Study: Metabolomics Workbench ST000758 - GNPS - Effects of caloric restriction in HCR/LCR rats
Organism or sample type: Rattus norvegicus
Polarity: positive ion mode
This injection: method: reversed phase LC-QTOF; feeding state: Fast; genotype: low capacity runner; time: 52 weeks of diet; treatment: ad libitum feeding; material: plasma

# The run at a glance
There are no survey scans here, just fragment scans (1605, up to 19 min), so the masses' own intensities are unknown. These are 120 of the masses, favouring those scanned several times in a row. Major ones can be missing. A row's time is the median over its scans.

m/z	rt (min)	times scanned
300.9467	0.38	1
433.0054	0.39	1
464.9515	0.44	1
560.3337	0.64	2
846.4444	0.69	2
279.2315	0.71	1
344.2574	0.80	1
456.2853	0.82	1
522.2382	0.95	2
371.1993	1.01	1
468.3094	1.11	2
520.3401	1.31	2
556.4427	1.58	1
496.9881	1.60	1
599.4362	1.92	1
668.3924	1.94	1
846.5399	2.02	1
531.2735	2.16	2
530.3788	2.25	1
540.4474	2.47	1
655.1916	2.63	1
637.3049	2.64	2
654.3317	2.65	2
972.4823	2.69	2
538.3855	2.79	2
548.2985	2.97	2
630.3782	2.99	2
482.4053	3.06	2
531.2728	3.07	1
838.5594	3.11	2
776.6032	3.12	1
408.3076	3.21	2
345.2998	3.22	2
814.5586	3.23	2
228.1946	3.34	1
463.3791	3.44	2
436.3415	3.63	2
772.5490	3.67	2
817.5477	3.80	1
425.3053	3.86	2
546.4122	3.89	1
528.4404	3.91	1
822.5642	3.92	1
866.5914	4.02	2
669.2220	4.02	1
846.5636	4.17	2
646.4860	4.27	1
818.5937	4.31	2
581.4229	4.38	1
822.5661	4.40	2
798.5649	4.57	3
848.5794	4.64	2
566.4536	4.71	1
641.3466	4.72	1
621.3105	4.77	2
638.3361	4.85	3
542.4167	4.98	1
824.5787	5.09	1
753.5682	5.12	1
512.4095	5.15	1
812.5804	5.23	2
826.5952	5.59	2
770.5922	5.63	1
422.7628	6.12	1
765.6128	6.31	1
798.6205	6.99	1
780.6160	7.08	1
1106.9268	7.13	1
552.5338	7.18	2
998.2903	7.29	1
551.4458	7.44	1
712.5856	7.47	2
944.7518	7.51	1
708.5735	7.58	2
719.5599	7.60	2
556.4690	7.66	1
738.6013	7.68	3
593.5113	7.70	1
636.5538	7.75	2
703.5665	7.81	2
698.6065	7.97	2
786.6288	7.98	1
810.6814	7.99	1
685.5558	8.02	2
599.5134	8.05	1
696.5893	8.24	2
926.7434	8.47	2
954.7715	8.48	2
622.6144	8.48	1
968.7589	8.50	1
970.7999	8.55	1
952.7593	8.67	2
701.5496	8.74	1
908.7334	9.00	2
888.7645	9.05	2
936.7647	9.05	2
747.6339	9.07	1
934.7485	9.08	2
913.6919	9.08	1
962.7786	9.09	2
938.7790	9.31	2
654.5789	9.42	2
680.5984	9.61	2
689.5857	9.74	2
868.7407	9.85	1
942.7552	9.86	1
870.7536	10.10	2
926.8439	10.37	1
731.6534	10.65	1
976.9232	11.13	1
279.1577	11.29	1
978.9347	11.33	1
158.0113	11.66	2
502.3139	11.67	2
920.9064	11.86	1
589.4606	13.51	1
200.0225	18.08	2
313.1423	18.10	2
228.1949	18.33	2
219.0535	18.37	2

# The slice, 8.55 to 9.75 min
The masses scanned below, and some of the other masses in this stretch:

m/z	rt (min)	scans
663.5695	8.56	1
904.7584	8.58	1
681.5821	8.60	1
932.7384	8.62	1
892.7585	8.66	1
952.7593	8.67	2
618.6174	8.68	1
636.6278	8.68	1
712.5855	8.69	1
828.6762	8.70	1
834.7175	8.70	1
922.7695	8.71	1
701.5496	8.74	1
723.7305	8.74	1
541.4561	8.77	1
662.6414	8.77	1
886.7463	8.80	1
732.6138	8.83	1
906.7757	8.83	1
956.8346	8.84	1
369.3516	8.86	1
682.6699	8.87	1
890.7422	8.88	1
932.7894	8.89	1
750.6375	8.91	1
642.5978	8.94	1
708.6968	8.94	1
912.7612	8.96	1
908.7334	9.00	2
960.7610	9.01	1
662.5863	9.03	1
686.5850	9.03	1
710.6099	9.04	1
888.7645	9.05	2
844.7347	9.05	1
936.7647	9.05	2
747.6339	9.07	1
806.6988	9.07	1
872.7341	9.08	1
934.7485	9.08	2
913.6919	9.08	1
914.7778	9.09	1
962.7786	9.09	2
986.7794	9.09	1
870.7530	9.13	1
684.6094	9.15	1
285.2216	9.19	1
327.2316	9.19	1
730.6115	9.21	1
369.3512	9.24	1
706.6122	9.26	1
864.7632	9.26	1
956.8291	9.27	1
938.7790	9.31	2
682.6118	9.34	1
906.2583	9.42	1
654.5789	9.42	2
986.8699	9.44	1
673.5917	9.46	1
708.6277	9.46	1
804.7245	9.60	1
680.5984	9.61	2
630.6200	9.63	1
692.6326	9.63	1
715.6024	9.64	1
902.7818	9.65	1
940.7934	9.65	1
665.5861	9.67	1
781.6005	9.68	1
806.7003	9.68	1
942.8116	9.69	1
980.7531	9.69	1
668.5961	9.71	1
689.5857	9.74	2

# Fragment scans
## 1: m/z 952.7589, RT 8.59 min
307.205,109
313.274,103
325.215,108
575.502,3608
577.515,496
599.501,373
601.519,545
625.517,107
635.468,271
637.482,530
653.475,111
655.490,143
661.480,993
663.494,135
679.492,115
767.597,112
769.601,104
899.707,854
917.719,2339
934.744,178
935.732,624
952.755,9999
Composition C57H103NNaO8+; not identified further. Another ion of the same compound would help confirm this. (p = 0.92).
Peaks: 952.755 precursor | 935.732 C57H100NaO8+ (NH3 lost) | 934.744 C57H101NNaO7+ (H2O lost) | 637.482 C39H66NaO5+ | 635.468 C39H64NaO5+ | 577.515 C35H70NaO4+

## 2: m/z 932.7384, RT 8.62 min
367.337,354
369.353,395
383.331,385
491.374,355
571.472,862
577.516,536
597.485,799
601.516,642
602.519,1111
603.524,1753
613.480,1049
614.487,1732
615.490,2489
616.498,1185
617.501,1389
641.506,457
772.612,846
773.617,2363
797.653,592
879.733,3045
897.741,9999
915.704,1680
Ion formula probably C57H99NNaO7+. Another ion of the same compound would help confirm this. (p = 0.56).
Peaks: 915.704 C57H96NaO7+ (NH3 lost) | 616.498 C38H66NO5+ | 615.490 C38H65NO5+• | 602.519 C38H68NO4+

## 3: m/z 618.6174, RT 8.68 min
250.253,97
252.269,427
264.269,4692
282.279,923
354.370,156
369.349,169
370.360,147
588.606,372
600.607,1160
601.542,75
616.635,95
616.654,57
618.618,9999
Composition C41H80NO2+; not identified further. (p = 1.00).
Peaks: 618.618 precursor | 600.607 C41H78NO+ (H2O lost) | 588.606 C40H78NO+ (CH2O lost) | 282.279 C18H36NO+ | 264.269 C18H34N+ | 252.269 C17H34N+

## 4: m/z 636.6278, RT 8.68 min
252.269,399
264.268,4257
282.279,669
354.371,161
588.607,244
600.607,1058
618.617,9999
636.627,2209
[M+H]+ of Cer 18:1;O2/23:0, C41H81NO3 (rule-based lipid annotation).
Peaks: 636.627 precursor | 618.617 C41H80NO2+ (H2O lost) | 600.607 C41H78NO+ (2 H2O lost) | 282.279 C18H36NO+ | 264.268 C18H34N+

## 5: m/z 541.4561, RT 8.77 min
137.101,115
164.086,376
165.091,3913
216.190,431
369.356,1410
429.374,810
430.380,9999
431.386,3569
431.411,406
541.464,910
Formula candidates: C31H61N2O5+, score 0.50. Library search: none.

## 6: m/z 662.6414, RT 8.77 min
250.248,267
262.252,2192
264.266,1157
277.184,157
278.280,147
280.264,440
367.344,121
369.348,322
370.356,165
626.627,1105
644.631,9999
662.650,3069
Likely formula C43H83NO3 ([M+H]+, ion C43H84NO3+). (p = 0.98).
Peaks: 662.650 precursor | 644.631 C43H82NO2+ (H2O lost) | 626.627 C43H80NO+ (2 H2O lost) | 280.264 C18H34NO+ | 262.252 C18H32N+

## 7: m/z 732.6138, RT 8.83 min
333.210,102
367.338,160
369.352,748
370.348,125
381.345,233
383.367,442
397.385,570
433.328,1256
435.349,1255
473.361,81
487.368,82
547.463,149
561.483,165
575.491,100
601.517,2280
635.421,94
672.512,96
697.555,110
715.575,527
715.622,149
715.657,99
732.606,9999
Precursor ion composition C45H82NO6+; no structure assigned.
Peaks: 732.606 precursor | 601.517 C39H69O4+ (C6H13NO2 lost) | 435.349 C27H47O4+ | 397.385 C29H49+ | 383.367 C28H47+ | 370.348 C26H44N+ | 369.352 C27H45+ | 367.338 C27H43+

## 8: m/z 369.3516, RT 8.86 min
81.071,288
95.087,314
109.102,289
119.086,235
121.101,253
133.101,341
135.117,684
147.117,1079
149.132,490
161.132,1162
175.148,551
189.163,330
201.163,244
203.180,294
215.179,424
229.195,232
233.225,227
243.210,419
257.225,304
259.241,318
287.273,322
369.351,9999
Composition C27H45+; not identified further. (p = 1.00). Likely class: Steroids and steroid derivatives. May be an in-source fragment.
Peaks: 369.351 precursor | 287.273 C21H35+ (C6H10 lost) | 259.241 C19H31+ (C8H14 lost) | 257.225 C19H29+ (C8H16 lost) | 243.210 C18H27+ (C9H18 lost) | 229.195 C17H25+ (C10H20 lost) | 215.179 C16H23+ (C11H22 lost) | 203.180 C15H23+ (C12H22 lost) | 201.163 C15H21+ (C12H24 lost) | 189.163 C14H21+ (C13H24 lost) | 175.148 C13H19+ (C14H26 lost) | 161.132 C12H17+ | 149.132 C11H17+ | 147.117 C11H15+ | 135.117 C10H15+ | 133.101 C10H13+ | 121.101 C9H13+ | 119.086 C9H11+ | 109.102 C8H13+ | 95.087 C7H11+

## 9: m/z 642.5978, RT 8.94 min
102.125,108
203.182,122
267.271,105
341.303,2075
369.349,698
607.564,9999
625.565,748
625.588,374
Ion formula probably C39H80NO5+.
Peaks: 607.564 C39H75O4+ (H2O + NH3 lost)

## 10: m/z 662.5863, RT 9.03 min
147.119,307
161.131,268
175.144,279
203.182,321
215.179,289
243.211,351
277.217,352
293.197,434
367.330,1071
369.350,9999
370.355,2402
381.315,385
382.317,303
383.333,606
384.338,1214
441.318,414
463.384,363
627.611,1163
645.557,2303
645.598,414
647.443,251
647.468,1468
CE 18:4, C45H72O2, [M+NH4]+; cholesteryl ester by its class-specific fragments.
Peaks: 645.557 C45H73O2+ (NH3 lost) | 384.338 C27H44O+• | 383.333 C27H43O+ | 369.350 C27H45+

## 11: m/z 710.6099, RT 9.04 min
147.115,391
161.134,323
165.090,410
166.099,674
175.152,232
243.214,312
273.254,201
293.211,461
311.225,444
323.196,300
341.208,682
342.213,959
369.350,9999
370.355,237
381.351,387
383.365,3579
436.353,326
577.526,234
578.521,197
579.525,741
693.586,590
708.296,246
Likely formula C46H76O4 ([M+NH4]+, ion C46H80NO4+). (p = 0.78).
Peaks: 693.586 C46H77O4+ (NH3 lost) | 369.350 C27H45+ | 293.211 C18H29O3+

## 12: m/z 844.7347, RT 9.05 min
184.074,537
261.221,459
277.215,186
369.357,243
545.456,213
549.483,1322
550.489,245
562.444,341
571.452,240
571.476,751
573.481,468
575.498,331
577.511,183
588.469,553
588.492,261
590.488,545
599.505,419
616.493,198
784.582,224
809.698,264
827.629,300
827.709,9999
Likely formula C53H94O6 ([M+NH4]+, ion C53H98NO6+). (p = 0.96).
Peaks: 827.709 C53H95O6+ (NH3 lost) | 599.505 C39H67O4+ | 571.476 C37H63O4+ | 261.221 C18H29O+

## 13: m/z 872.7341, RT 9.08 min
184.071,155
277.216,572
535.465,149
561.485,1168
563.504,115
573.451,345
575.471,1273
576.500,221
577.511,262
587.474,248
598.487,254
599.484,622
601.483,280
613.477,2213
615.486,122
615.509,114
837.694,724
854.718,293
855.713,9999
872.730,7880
Likely formula C54H94O7 ([M+NH4]+, ion C54H98NO7+). (p = 0.92). Likely class: Glycerolipids.
Peaks: 872.730 precursor | 855.713 C54H95O7+ (NH3 lost) | 837.694 C54H93O6+ (H2O + NH3 lost) | 599.484 C35H67O7+ | 575.471 C36H63O5+ | 561.485 C36H65O4+ | 277.216 C18H29O2+

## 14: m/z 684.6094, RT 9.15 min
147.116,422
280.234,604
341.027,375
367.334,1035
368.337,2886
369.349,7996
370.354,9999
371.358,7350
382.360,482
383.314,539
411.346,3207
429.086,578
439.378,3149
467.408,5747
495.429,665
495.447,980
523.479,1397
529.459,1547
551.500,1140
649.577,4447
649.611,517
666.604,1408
Composition C41H82NO6+; not identified further. (p = 0.96).
Peaks: 666.604 C41H80NO5+ (H2O lost) | 649.577 C41H77O5+ (H2O + NH3 lost) | 551.500 C35H67O4+ (C6H15NO2 lost) | 467.408 C29H55O4+ | 439.378 C27H51O4+ | 411.346 C25H47O4+ | 383.314 C23H43O4+ | 371.358 C26H45N+• | 367.334 C27H43+

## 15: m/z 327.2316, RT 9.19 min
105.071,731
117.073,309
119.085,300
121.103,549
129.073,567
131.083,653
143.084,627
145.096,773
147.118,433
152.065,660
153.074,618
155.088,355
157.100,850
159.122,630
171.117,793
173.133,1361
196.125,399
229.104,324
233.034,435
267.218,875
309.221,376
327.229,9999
Mass differences fit H2O to 309.221. Small ions: 173.133 C13H17+, 171.117 C13H15+, 147.118 C11H15+, 119.085 C9H11+. No formula scored well. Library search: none.

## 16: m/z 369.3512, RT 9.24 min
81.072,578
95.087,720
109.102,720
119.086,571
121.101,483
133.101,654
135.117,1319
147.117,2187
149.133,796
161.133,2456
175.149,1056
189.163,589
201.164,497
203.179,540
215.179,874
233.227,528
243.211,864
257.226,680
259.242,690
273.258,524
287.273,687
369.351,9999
Composition C27H45+; not identified further. (p = 1.00). Likely class: Steroids and steroid derivatives.
Peaks: 369.351 precursor | 287.273 C21H35+ (C6H10 lost) | 273.258 C20H33+ (C7H12 lost) | 259.242 C19H31+ (C8H14 lost) | 257.226 C19H29+ (C8H16 lost) | 243.211 C18H27+ (C9H18 lost) | 233.227 C17H29+ (C10H16 lost) | 215.179 C16H23+ (C11H22 lost) | 203.179 C15H23+ (C12H22 lost) | 201.164 C15H21+ (C12H24 lost) | 189.163 C14H21+ (C13H24 lost) | 175.149 C13H19+ (C14H26 lost) | 161.133 C12H17+ | 149.133 C11H17+ | 147.117 C11H15+ | 135.117 C10H15+ | 133.101 C10H13+ | 121.101 C9H13+ | 119.086 C9H11+ | 109.102 C8H13+

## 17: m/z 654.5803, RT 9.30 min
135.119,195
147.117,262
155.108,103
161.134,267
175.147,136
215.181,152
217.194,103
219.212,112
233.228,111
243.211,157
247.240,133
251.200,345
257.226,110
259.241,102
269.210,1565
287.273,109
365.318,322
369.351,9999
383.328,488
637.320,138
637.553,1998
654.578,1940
Likely formula C43H72O3 ([M+NH4]+, ion C43H76NO3+). (p = 0.99).
Peaks: 654.578 precursor | 637.553 C43H73O3+ (NH3 lost) | 369.351 C27H45+ | 269.210 C16H29O3+

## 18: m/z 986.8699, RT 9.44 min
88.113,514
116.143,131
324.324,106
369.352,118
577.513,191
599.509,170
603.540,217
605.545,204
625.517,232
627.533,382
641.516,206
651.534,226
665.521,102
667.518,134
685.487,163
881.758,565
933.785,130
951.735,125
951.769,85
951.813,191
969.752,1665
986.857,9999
Small ions: 116.143 C7H18N+, 88.113 C5H14N+. No formula scored well. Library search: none.

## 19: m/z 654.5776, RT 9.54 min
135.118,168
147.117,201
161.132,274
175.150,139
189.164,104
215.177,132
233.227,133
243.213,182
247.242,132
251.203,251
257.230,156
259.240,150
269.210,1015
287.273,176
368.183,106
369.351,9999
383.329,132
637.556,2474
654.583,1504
Likely formula C43H72O3 ([M+NH4]+, ion C43H76NO3+). (p = 0.99).
Peaks: 654.583 precursor | 637.556 C43H73O3+ (NH3 lost) | 369.351 C27H45+ | 269.210 C16H29O3+

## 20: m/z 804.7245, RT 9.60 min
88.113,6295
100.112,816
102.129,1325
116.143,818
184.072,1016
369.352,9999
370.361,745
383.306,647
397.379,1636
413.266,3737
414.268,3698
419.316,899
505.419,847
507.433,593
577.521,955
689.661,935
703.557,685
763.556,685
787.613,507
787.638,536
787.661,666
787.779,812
Small ions: 116.143 C7H18N+, 102.129 C6H16N+, 100.112 C6H14N+, 88.113 C5H14N+. No formula scored well. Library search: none.

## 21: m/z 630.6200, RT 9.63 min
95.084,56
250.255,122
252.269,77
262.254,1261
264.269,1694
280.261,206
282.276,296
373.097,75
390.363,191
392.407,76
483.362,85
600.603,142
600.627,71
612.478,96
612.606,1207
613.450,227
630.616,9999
ceramide; Cer 42:2;O2; C42H81NO3; [M+H-H2O]+. Sum composition; the individual chains are not resolved.
Peaks: 630.616 precursor | 612.606 C42H78NO+ (H2O lost) | 264.269 C18H34N+ | 262.254 C18H32N+ | 252.269 C17H34N+ | 250.255 C17H32N+

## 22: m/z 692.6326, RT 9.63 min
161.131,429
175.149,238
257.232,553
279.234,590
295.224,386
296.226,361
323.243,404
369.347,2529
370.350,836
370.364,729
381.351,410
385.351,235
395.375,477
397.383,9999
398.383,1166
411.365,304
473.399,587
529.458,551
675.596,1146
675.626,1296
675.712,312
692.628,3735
Likely formula C47H78O2 ([M+NH4]+, ion C47H82NO2+). (p = 0.84).
Peaks: 692.628 precursor | 397.383 C29H49+ | 381.351 C28H45+ | 279.234 C18H31O2+

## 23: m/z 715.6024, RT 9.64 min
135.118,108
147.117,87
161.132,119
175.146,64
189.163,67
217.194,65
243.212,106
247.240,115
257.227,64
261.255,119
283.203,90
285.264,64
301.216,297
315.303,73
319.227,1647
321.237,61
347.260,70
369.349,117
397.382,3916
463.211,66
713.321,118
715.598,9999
Likely formula C47H80O3 ([M+Na]+, ion C47H80NaO3+). Another ion of the same compound would help confirm this. (p = 0.87).
Peaks: 715.598 precursor | 319.227 C20H31O3+

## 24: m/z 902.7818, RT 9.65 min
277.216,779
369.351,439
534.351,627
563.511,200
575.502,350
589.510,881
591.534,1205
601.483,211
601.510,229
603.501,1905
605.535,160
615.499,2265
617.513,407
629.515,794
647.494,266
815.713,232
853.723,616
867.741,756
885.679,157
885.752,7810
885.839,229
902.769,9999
Ion formula probably C56H104NO7+.
Peaks: 885.752 C56H101O7+ (NH3 lost) | 867.741 C56H99O6+ (H2O + NH3 lost) | 853.723 C55H97O6+ | 629.515 C40H69O5+ | 617.513 C39H69O5+ | 615.499 C39H67O5+ | 603.501 C38H67O5+ | 591.534 C38H71O4+ | 589.510 C37H67NO4+• | 575.502 C37H67O4+ | 369.351 C27H45+ | 277.216 C18H29O2+

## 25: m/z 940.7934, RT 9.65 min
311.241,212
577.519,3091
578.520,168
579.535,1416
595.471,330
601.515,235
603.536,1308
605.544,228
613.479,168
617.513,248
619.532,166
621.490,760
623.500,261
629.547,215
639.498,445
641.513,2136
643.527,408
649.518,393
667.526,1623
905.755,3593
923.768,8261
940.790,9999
Likely formula C59H102O7 ([M+NH4]+, ion C59H106NO7+). (p = 0.86). Likely class: Glycerolipids.
Peaks: 940.790 precursor | 923.768 C59H103O7+ (NH3 lost) | 905.755 C59H101O6+ (H2O + NH3 lost) | 667.526 C43H71O5+ | 643.527 C41H71O5+ | 641.513 C41H69O5+ | 639.498 C41H67O5+ | 603.536 C39H71O4+ | 595.471 C39H63O4+ | 579.535 C37H71O4+ | 577.519 C37H69O4+

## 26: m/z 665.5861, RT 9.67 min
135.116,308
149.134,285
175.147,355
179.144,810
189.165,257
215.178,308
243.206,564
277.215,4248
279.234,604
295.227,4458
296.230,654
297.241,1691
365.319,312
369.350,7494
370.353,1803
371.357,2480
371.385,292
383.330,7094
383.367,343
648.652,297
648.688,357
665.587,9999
Probably CE 18:2;O, C45H76O3, as [M+H]+. (p = 0.72).
Peaks: 665.587 precursor | 383.367 C28H47+ | 383.330 C27H43O+ | 369.350 C27H45+ | 365.319 C27H41+ | 297.241 C18H33O3+ | 295.227 C18H31O3+ | 277.215 C18H29O2+ | 215.178 C16H23+ | 179.144 C12H19O+ | 135.116 C10H15+

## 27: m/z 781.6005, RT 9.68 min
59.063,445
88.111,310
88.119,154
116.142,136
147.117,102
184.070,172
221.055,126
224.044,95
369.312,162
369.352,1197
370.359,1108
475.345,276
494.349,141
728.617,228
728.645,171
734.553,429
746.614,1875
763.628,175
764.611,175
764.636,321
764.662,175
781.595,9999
Small ions: 147.117 C11H15+, 116.142 C7H18N+. No formula scored well. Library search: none.

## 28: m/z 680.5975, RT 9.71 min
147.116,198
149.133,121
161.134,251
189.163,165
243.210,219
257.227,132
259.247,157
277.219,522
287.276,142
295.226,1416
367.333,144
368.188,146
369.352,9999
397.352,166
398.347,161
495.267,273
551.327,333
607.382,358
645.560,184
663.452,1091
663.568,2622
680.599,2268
Likely formula C45H74O3 ([M+NH4]+, ion C45H78NO3+). (p = 0.99). Likely class: Steroids and steroid derivatives.
Structure candidates for C45H74O3 [M+NH4]+, most likely first: CCCCCc1oc(CCCCCCC(=O)OC2CCC3(C)C(=CCC4C3CCC3(C)C(C(C)CCCC(C)C)CCC43)C2)c(C)c1C 14% | CCCc1oc(CCCCCCCCC(=O)OC2CCC3(C)C(=CCC4C3CCC3(C)C(C(C)CCCC(C)C)CCC43)C2)c(C)c1C 10% | other 76%
Peaks: 680.599 precursor | 663.568 C45H75O3+ (NH3 lost) | 369.352 C27H45+ | 295.226 C18H31O3+

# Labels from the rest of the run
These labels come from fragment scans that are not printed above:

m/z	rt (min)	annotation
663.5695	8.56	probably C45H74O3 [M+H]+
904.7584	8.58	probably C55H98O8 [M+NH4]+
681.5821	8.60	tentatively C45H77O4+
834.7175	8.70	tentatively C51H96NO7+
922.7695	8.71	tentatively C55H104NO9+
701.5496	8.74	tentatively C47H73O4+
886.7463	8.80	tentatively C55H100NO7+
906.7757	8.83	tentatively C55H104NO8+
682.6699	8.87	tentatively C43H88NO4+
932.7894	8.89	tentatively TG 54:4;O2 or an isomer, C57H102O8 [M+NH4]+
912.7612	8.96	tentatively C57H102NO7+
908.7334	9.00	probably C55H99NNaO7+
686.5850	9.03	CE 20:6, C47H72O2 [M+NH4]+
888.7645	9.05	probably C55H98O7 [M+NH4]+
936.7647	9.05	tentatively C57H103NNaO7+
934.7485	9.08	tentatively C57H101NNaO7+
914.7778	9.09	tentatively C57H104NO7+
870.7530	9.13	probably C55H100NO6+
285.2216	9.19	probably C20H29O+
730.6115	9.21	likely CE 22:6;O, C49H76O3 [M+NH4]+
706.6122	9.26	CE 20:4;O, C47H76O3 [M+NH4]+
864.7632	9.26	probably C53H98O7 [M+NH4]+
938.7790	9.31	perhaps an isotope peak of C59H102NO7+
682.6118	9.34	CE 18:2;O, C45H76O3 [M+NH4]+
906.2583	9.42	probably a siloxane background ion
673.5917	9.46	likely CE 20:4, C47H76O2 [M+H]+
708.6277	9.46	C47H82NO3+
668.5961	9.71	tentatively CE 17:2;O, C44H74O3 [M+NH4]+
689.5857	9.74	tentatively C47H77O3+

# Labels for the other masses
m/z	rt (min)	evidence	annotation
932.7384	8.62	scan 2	tentatively C57H99NNaO7+
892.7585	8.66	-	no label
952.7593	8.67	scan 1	probably C57H103NNaO8+
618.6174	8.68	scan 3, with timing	probably [M+H-H2O]+ of the molecule that gives 636.6278 (Cer 18:1;O2/23:0)
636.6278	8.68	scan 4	Cer 18:1;O2/23:0, C41H81NO3 [M+H]+
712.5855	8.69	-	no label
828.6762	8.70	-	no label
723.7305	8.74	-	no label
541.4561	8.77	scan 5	no label
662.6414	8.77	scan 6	probably C43H83NO3 [M+H]+
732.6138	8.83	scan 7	C45H82NO6+
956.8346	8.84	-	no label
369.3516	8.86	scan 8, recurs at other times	C27H45+ (perhaps background, or a peak's tail)
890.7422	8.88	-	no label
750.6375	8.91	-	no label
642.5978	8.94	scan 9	tentatively C39H80NO5+
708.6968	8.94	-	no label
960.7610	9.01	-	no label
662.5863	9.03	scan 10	CE 18:4, C45H72O2 [M+NH4]+
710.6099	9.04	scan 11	probably C46H76O4 [M+NH4]+
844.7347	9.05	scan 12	probably C53H94O6 [M+NH4]+
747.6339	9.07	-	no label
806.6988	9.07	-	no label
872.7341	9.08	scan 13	probably C54H94O7 [M+NH4]+
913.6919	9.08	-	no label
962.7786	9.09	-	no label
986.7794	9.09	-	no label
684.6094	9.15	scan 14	C41H82NO6+
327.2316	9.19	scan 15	no label
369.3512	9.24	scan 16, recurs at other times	C27H45+ (perhaps background, or a peak's tail)
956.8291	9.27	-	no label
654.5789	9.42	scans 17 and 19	probably C43H72O3 [M+NH4]+
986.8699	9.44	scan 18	no label
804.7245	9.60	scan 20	no label
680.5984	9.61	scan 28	probably C45H74O3 [M+NH4]+
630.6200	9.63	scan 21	Cer 42:2;O2, C42H81NO3 [M+H-H2O]+
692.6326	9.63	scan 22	probably C47H78O2 [M+NH4]+
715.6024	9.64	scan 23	probably C47H80O3 [M+Na]+
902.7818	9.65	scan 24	tentatively C56H104NO7+
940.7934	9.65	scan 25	probably C59H102O7 [M+NH4]+
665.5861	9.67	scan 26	likely CE 18:2;O, C45H76O3 [M+H]+
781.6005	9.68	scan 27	no label
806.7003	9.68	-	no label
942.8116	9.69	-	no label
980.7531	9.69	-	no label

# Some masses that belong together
- At 8.68 min, 2 masses probably come from one molecule, Cer 18:1;O2/23:0 (C41H81NO3): 636.6278 [M+H]+ and 618.6174 [M+H-H2O]+.